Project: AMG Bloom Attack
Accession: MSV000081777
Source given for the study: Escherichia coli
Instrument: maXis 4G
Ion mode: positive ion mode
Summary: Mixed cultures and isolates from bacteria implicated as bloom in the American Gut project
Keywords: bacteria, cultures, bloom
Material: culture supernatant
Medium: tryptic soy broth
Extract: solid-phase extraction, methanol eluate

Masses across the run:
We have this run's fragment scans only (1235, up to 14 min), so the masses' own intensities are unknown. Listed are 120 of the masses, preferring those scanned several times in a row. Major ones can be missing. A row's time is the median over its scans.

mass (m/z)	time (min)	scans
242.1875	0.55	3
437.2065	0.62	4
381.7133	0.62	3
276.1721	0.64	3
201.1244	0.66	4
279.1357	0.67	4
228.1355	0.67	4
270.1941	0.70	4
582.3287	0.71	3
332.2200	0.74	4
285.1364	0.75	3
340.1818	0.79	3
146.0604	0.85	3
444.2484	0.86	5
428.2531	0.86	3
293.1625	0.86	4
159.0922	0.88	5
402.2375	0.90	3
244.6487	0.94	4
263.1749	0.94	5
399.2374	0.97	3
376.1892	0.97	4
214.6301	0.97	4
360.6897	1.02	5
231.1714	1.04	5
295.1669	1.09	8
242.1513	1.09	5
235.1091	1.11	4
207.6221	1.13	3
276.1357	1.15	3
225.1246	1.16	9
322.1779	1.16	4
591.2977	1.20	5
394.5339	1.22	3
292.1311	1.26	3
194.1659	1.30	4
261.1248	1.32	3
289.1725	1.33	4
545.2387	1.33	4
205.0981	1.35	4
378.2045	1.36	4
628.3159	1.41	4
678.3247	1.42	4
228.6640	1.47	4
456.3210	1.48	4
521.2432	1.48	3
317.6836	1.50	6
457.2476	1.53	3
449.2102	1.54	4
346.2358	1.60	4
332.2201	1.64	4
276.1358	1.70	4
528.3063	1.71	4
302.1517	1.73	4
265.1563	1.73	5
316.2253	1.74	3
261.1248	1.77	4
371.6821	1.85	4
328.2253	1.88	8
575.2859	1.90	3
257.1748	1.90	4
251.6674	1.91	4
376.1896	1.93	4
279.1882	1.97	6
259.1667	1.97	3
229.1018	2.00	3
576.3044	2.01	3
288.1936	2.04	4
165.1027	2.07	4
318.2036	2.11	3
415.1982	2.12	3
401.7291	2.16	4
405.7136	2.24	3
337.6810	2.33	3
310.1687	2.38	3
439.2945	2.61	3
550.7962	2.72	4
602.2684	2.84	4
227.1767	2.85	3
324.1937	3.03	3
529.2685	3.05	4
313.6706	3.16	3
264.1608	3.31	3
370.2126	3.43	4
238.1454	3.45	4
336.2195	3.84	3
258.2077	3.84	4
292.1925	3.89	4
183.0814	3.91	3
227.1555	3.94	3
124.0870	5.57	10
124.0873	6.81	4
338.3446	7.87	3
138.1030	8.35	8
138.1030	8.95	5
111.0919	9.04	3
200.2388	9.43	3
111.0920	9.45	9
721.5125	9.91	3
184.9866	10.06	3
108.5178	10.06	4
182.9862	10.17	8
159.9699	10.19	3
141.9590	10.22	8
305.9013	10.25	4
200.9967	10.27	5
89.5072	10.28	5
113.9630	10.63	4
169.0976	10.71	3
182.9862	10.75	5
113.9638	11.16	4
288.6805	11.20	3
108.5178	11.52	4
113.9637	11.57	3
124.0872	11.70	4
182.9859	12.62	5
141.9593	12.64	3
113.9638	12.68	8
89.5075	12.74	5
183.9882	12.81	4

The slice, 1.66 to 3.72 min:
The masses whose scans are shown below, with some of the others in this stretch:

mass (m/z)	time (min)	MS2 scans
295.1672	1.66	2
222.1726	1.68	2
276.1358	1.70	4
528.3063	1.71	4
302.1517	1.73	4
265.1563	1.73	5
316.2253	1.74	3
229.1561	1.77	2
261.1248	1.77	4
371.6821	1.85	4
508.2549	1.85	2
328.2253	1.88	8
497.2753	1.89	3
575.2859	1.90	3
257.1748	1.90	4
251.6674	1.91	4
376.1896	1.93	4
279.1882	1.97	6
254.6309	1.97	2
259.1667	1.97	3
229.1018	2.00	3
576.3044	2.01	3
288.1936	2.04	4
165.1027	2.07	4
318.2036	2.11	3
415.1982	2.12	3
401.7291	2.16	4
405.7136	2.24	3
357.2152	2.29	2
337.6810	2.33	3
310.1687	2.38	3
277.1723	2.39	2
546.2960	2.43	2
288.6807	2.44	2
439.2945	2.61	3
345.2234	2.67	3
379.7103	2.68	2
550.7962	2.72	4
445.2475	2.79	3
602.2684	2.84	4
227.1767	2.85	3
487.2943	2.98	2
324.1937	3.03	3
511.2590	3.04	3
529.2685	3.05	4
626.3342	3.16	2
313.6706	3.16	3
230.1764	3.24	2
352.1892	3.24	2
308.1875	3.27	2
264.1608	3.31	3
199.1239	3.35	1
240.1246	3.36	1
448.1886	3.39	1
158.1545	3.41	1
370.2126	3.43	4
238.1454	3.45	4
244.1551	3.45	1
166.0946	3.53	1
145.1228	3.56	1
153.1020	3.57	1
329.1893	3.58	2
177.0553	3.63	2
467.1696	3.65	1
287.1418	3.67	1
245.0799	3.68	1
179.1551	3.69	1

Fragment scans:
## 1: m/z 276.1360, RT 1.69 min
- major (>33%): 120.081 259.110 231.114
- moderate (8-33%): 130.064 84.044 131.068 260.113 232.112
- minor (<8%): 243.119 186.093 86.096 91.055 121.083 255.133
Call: Ion formula C14H18N3O3+; adduct and structure open.
Fragment ions: m/z 259.110 C14H15N2O3+ (NH3 lost); m/z 231.114 C13H15N2O2+ (CH3NO lost); m/z 186.093 C12H12NO+ (C2H6N2O2 lost); m/z 130.064 C9H8N+ (C5H10N2O3 lost); m/z 120.081 C8H10N+ (C6H8N2O3 lost); m/z 91.055 C7H7+ (C7H11N3O3 lost); m/z 86.096 C5H12N+ (C9H6N2O3 lost); m/z 84.044 C4H6NO+ (C10H12N2O2 lost)

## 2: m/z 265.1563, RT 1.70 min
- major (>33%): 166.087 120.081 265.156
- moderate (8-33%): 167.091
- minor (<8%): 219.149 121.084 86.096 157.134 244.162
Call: Likely formula C14H20N2O3 ([M+H]+, ion C14H21N2O3+). Likely class: Carboxylic acids and derivatives.
Fragment ions: m/z 265.156 C14H21N2O3+ (precursor); m/z 219.149 C13H19N2O+ (CH2O2 lost); m/z 166.087 C9H12NO2+ (C5H9NO lost); m/z 157.134 C8H17N2O+ (C6H4O2 lost); m/z 120.081 C8H10N+ (C6H11NO3 lost); m/z 86.096 C5H12N+ (C9H9NO3 lost)

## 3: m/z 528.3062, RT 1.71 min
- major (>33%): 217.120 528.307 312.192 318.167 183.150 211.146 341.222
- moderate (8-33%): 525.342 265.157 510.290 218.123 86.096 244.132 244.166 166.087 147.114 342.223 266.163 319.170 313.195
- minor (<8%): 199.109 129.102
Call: Likely formula C24H41N5O8 ([M+H]+, ion C24H42N5O8+). Likely class: Polypeptides.
Fragment ions: m/z 528.307 C24H42N5O8+ (precursor); m/z 510.290 C24H40N5O7+ (H2O lost); m/z 318.167 C13H24N3O6+; m/z 312.192 C15H26N3O4+; m/z 244.166 C11H22N3O3+; m/z 217.120 C9H17N2O4+; m/z 211.146 C11H19N2O2+; m/z 199.109 C9H15N2O3+; m/z 183.150 C10H19N2O+; m/z 166.087 C9H12NO2+; m/z 147.114 C6H15N2O2+; m/z 129.102 C6H13N2O+; m/z 86.096 C5H12N+
Possible structures for C24H41N5O8 [M+H]+ (probability): CCC(C)C(NC(=O)C1CCCN1)C(=O)NC(C(=O)N1CCCC1C(=O)NC(C(=O)O)C(C)O)C(C)O (in silico) 8%; CC(C)CC(NC(=O)C1CCCN1)C(=O)NC(C(=O)N1CCCC1C(=O)NC(C(=O)O)C(C)O)C(C)O (in silico) 5%; something else 87%

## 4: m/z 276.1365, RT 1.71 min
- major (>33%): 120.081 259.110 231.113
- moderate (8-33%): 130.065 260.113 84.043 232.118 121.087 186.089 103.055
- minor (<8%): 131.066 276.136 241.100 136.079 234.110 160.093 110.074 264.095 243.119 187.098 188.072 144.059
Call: Ion formula C14H18N3O3+; adduct and structure open. Likely class: Carboxylic acids and derivatives.
Fragment ions: m/z 276.136 C14H18N3O3+ (precursor); m/z 259.110 C14H15N2O3+ (NH3 lost); m/z 231.113 C13H15N2O2+ (CH3NO lost); m/z 188.072 C11H10NO2+ (C3H8N2O lost); m/z 186.089 C7H12N3O3+ (C7H6 lost); m/z 130.065 C9H8N+ (C5H10N2O3 lost); m/z 120.081 C8H10N+ (C6H8N2O3 lost); m/z 103.055 C8H7+ (C6H11N3O3 lost); m/z 84.043 C4H6NO+ (C10H12N2O2 lost)

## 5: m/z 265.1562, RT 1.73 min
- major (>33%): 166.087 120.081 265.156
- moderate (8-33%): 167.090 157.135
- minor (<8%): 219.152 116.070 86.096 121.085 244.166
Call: Likely formula C14H20N2O3 ([M+H]+, ion C14H21N2O3+). Likely class: Carboxylic acids and derivatives.
Fragment ions: m/z 265.156 C14H21N2O3+ (precursor); m/z 166.087 C9H12NO2+ (C5H9NO lost); m/z 157.135 C8H17N2O+ (C6H4O2 lost); m/z 120.081 C8H10N+ (C6H11NO3 lost); m/z 116.070 C5H10NO2+ (C9H11NO lost); m/z 86.096 C5H12N+ (C9H9NO3 lost)

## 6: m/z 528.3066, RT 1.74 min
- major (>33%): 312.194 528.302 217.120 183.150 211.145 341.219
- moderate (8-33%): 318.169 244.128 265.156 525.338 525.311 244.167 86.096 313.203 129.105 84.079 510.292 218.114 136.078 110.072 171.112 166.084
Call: Likely formula C24H41N5O8 ([M+H]+, ion C24H42N5O8+).
Fragment ions: m/z 528.302 C24H42N5O8+ (precursor); m/z 510.292 C24H40N5O7+ (H2O lost); m/z 313.203 C17H29O5+; m/z 312.194 C15H26N3O4+; m/z 244.167 C11H22N3O3+; m/z 218.114 C8H16N3O4+; m/z 217.120 C9H17N2O4+; m/z 211.145 C11H19N2O2+; m/z 183.150 C10H19N2O+; m/z 171.112 C8H15N2O2+; m/z 110.072 C5H8N3+; m/z 86.096 C5H12N+; m/z 84.079 C5H10N+

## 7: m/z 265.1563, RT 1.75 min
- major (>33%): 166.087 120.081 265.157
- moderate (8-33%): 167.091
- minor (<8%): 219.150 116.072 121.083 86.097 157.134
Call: Likely formula C14H20N2O3 ([M+H]+, ion C14H21N2O3+). Likely class: Carboxylic acids and derivatives.
Fragment ions: m/z 265.157 C14H21N2O3+ (precursor); m/z 219.150 C13H19N2O+ (CH2O2 lost); m/z 166.087 C9H12NO2+ (C5H9NO lost); m/z 157.134 C8H17N2O+ (C6H4O2 lost); m/z 120.081 C8H10N+ (C6H11NO3 lost); m/z 116.072 C5H10NO2+ (C9H11NO lost); m/z 86.097 C5H12N+ (C9H9NO3 lost)

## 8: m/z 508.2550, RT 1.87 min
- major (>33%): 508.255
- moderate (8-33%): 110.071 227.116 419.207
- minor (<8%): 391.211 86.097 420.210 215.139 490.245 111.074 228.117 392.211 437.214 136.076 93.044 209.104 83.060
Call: Likely formula C22H33N7O7 ([M+H]+, ion C22H34N7O7+).
Fragment ions: m/z 508.255 C22H34N7O7+ (precursor); m/z 490.245 C22H32N7O6+ (H2O lost); m/z 437.214 C19H29N6O6+ (C3H5NO lost); m/z 419.207 C19H27N6O5+ (C3H7NO2 lost); m/z 391.211 C18H27N6O4+ (C4H7NO3 lost); m/z 215.139 C10H19N2O3+; m/z 136.076 C8H10NO+; m/z 110.071 C5H8N3+; m/z 93.044 C5H5N2+; m/z 86.097 C5H12N+; m/z 83.060 C4H7N2+
Possible structures for C22H33N7O7 [M+H]+ (probability): CCC(C)C(NC(=O)CNC(=O)C1CCC(=O)N1)C(=O)NC(Cc1cnc[nH]1)C(=O)NC(C)C(=O)O (in silico) 21%; something else 79%

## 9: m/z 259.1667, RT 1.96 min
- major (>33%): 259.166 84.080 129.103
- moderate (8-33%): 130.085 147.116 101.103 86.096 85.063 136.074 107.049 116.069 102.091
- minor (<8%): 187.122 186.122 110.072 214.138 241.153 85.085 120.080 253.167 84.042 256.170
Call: Likely formula C12H22N2O4 ([M+H]+, ion C12H23N2O4+). Likely class: Carboxylic acids and derivatives.
Fragment ions: m/z 259.166 C12H23N2O4+ (precursor); m/z 241.153 C12H21N2O3+ (H2O lost); m/z 187.122 C12H15N2+; m/z 147.116 C11H15+; m/z 130.085 C6H12NO2+ (C6H11NO2 lost); m/z 129.103 C6H13N2O+ (C6H10O3 lost); m/z 120.080 C8H10N+; m/z 116.069 C5H10NO2+ (C7H13NO2 lost); m/z 107.049 C7H7O+; m/z 102.091 C5H12NO+ (C7H11NO3 lost); m/z 86.096 C5H12N+ (C7H11NO4 lost); m/z 84.080 C5H10N+ (C7H13NO4 lost)

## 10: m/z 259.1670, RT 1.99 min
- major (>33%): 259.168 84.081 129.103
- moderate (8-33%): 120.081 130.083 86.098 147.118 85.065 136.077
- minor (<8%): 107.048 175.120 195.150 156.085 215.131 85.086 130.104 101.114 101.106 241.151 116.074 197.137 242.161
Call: Likely formula C12H22N2O4 ([M+H]+, ion C12H23N2O4+).
Fragment ions: m/z 259.168 C12H23N2O4+ (precursor); m/z 195.150 C11H19N2O+ (CH2O2 + H2O lost); m/z 147.118 C11H15+; m/z 136.077 C8H10NO+; m/z 129.103 C6H13N2O+ (C6H10O3 lost); m/z 120.081 C8H10N+; m/z 107.048 C7H7O+; m/z 101.106 C5H13N2+ (C7H10O4 lost); m/z 86.098 C5H12N+ (C7H11NO4 lost); m/z 85.065 C5H9O+ (C7H14N2O3 lost); m/z 84.081 C5H10N+ (C7H13NO4 lost)

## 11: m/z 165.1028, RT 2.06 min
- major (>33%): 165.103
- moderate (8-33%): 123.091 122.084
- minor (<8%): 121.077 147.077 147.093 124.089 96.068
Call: Likely formula C9H12N2O ([M+H]+, ion C9H13N2O+). Likely class: Diazines.
Fragment ions: m/z 165.103 C9H13N2O+ (precursor); m/z 147.093 C9H11N2+ (H2O lost); m/z 123.091 C7H11N2+ (C2H2O lost); m/z 121.077 C7H9N2+ (C2H4O lost)

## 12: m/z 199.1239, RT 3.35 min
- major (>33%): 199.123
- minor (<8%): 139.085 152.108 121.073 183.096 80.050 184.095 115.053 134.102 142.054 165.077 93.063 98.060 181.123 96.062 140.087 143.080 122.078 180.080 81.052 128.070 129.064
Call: Ion formula C13H15N2+; adduct and structure open. This scan alone may not settle the call.

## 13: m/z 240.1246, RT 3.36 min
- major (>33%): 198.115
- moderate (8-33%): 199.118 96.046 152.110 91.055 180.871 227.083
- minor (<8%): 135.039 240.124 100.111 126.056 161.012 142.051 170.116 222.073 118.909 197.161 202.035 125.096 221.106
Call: Tentative composition C12H18NO4+. This scan alone may not settle the call. Some main peaks are unassigned, so the spectrum may be mixed.

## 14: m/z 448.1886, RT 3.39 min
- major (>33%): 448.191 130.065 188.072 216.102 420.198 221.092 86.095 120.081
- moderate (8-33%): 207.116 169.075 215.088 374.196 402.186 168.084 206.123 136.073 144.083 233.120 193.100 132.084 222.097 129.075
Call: Tentative composition C25H26N3O5+. This scan alone may not settle the call.
Fragment ions: m/z 448.191 C25H26N3O5+ (precursor); m/z 221.092 C11H13N2O3+; m/z 216.102 C13H14NO2+; m/z 215.088 C17H11+; m/z 207.116 C16H15+; m/z 193.100 C15H13+; m/z 188.072 C11H10NO2+; m/z 169.075 C11H9N2+; m/z 130.065 C9H8N+; m/z 120.081 C8H10N+

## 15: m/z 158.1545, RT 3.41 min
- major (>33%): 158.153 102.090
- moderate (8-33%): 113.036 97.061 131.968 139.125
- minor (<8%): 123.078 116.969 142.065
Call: Tentative composition C9H20NO+.

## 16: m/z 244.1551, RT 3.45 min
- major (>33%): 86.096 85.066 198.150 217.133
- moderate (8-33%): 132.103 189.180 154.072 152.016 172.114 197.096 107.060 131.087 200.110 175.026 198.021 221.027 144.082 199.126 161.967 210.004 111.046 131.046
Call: Tentative composition C12H22NO4+.

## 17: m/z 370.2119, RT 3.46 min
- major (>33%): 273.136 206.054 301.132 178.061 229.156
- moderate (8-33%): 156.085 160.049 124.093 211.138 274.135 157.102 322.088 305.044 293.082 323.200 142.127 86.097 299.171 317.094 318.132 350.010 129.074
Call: Fragments with one fitting formula: 157.102 C12H13+, 86.097 C5H12N+.

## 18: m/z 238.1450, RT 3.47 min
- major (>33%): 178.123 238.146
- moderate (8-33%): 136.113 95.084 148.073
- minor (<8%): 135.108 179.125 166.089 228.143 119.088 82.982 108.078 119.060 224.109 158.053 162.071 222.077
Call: Likely formula C13H19NO3 ([M+H]+, ion C13H20NO3+). This scan alone may not settle the call.
Fragment ions: m/z 238.146 C13H20NO3+ (precursor); m/z 178.123 C11H16NO+ (C2H4O2 lost); m/z 136.113 C9H14N+ (C4H6O3 lost); m/z 95.084 C7H11+ (C6H9NO3 lost)

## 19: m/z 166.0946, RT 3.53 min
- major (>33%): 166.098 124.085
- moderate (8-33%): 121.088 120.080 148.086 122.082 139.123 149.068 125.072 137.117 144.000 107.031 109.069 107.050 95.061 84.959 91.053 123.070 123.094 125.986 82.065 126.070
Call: Mass differences fit NH3 to 149.068, C2H2O to 124.085.

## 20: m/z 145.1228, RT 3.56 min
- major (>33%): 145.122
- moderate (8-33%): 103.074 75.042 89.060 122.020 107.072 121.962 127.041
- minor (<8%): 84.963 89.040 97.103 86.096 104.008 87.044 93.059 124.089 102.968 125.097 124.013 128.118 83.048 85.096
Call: Mass differences fit C4H8 to 89.060. Fragments with one fitting formula: 89.060 C4H9O2+, 87.044 C4H7O2+. Possible markers: 89.060 (polyethylene glycol unit).

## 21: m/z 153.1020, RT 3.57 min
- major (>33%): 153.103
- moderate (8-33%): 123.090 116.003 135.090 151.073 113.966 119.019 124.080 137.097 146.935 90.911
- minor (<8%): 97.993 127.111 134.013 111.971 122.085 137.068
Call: Tentative composition C8H13N2O+. This scan alone may not settle the call.

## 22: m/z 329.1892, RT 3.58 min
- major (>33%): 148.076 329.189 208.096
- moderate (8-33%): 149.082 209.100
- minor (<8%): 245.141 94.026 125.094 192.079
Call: Likely formula C19H24N2O3 ([M+H]+, ion C19H25N2O3+). This scan alone may not settle the call.
Fragment ions: m/z 329.189 C19H25N2O3+ (precursor); m/z 208.096 C11H14NO3+ (C8H11N lost); m/z 148.076 C9H10NO+ (C10H15NO2 lost)

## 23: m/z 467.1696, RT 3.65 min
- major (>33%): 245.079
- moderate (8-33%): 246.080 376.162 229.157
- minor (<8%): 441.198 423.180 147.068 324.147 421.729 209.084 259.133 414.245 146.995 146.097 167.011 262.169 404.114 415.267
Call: Tentatively Diethyl phthalate, CCOC(=O)c1ccccc1C(=O)OCC (C12H14O4, [2M+Na]+). Another ion of the same compound would help confirm this.
Fragment ions: m/z 423.180 C23H28NaO6+ (CO2 lost)

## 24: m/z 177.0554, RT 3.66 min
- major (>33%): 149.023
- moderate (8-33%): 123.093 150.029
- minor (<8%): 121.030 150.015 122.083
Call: Tentatively Monoethyl phthalate, CCOC(=O)c1ccccc1C(=O)O (C10H10O4, [M+H-H2O]+).
Fragment ions: m/z 149.023 C8H5O3+ (C2H4 lost); m/z 121.030 C7H5O2+ (C3H4O lost)
Possible structures for C10H10O4 [M+H-H2O]+ (probability): Monoethyl phthalate, CCOC(=O)c1ccccc1C(=O)O 51%; something else 49%

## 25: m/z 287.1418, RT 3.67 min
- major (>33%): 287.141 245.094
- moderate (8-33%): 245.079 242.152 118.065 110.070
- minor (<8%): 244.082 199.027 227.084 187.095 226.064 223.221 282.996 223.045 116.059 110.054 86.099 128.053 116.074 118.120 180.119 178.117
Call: Tentative composition C16H19N2O3+. This scan alone may not settle the call.

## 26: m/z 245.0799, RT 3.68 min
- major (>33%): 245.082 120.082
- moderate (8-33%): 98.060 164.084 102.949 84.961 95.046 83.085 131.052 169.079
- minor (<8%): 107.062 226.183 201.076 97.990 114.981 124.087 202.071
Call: Comes out with scan 23, and the two masses fit one molecule, C12H14O4, as [2M+Na]+ there and [M+Na]+ here. Going by this scan only: Fragments with one fitting formula: 83.085 C6H11+.

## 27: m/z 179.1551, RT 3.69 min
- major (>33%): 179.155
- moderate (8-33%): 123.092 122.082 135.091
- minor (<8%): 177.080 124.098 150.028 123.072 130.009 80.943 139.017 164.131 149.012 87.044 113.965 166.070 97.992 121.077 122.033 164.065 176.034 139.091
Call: Likely formula C11H18N2 ([M+H]+, ion C11H19N2+).

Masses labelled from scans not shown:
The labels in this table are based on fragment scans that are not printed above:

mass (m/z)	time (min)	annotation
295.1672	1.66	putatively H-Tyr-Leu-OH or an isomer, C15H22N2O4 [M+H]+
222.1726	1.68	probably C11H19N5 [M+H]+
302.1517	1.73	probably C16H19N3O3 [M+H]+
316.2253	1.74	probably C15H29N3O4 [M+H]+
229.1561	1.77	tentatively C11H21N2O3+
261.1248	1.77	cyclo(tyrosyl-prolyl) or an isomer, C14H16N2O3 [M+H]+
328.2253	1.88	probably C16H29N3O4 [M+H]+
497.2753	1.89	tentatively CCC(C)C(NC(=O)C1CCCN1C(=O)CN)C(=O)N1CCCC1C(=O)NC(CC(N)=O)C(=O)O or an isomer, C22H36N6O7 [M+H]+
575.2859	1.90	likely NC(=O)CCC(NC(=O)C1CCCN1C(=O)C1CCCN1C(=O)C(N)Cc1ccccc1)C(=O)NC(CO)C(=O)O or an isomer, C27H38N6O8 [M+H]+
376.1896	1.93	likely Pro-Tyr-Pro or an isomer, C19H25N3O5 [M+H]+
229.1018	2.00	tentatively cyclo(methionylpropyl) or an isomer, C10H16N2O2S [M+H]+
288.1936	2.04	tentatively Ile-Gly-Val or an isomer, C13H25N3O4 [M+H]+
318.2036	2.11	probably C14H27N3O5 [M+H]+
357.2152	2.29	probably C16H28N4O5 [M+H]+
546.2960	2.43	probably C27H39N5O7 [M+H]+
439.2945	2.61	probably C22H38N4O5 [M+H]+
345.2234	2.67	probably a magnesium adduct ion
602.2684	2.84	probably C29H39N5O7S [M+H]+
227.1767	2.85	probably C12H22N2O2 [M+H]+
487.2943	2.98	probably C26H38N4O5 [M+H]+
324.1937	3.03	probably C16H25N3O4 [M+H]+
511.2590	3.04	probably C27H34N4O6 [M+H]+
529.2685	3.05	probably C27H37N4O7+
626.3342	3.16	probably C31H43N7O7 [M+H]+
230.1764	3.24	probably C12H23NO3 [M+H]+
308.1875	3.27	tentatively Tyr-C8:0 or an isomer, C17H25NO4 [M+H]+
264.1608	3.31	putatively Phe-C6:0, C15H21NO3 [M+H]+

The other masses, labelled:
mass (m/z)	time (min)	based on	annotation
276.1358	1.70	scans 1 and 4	C14H18N3O3+
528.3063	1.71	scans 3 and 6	probably C24H41N5O8 [M+H]+
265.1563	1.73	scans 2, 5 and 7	probably C14H20N2O3 [M+H]+
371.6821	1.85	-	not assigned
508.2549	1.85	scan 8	probably C22H33N7O7 [M+H]+
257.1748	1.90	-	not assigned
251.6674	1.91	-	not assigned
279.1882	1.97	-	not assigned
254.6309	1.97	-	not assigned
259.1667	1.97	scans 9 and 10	probably C12H22N2O4 [M+H]+
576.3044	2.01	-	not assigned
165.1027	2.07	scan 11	probably C9H12N2O [M+H]+
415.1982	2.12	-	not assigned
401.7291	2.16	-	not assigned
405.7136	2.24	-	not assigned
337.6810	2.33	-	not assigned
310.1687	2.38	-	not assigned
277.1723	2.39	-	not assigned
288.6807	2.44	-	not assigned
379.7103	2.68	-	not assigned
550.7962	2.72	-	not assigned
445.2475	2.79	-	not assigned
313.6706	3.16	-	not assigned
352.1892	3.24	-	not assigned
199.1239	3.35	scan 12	probably C13H15N2+
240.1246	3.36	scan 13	tentatively C12H18NO4+ (the spectrum may be mixed)
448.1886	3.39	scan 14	tentatively C25H26N3O5+
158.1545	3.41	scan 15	tentatively C9H20NO+
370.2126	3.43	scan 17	not assigned
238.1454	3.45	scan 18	probably C13H19NO3 [M+H]+
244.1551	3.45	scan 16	tentatively C12H22NO4+
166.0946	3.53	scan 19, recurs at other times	not assigned (perhaps background, or a peak's tail)
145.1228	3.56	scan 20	not assigned
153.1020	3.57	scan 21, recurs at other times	tentatively C8H13N2O+ (perhaps background, or a peak's tail)
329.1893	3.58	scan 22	probably C19H24N2O3 [M+H]+
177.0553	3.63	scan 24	tentatively Monoethyl phthalate, C10H10O4 [M+H-H2O]+, usually a lab contaminant
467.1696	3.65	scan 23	tentatively Diethyl phthalate, C12H14O4 [2M+Na]+, usually a lab contaminant
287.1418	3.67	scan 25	tentatively C16H19N2O3+
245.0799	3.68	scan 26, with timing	probably [M+Na]+ of the molecule that gives 467.1696 (tentatively Diethyl phthalate), usually a lab contaminant
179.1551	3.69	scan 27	probably C11H18N2 [M+H]+

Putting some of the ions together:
- At 3.65 min, 2 masses probably come from one molecule, tentatively Diethyl phthalate (C12H14O4), usually a lab contaminant: 467.1696 [2M+Na]+ and 245.0799 [M+Na]+.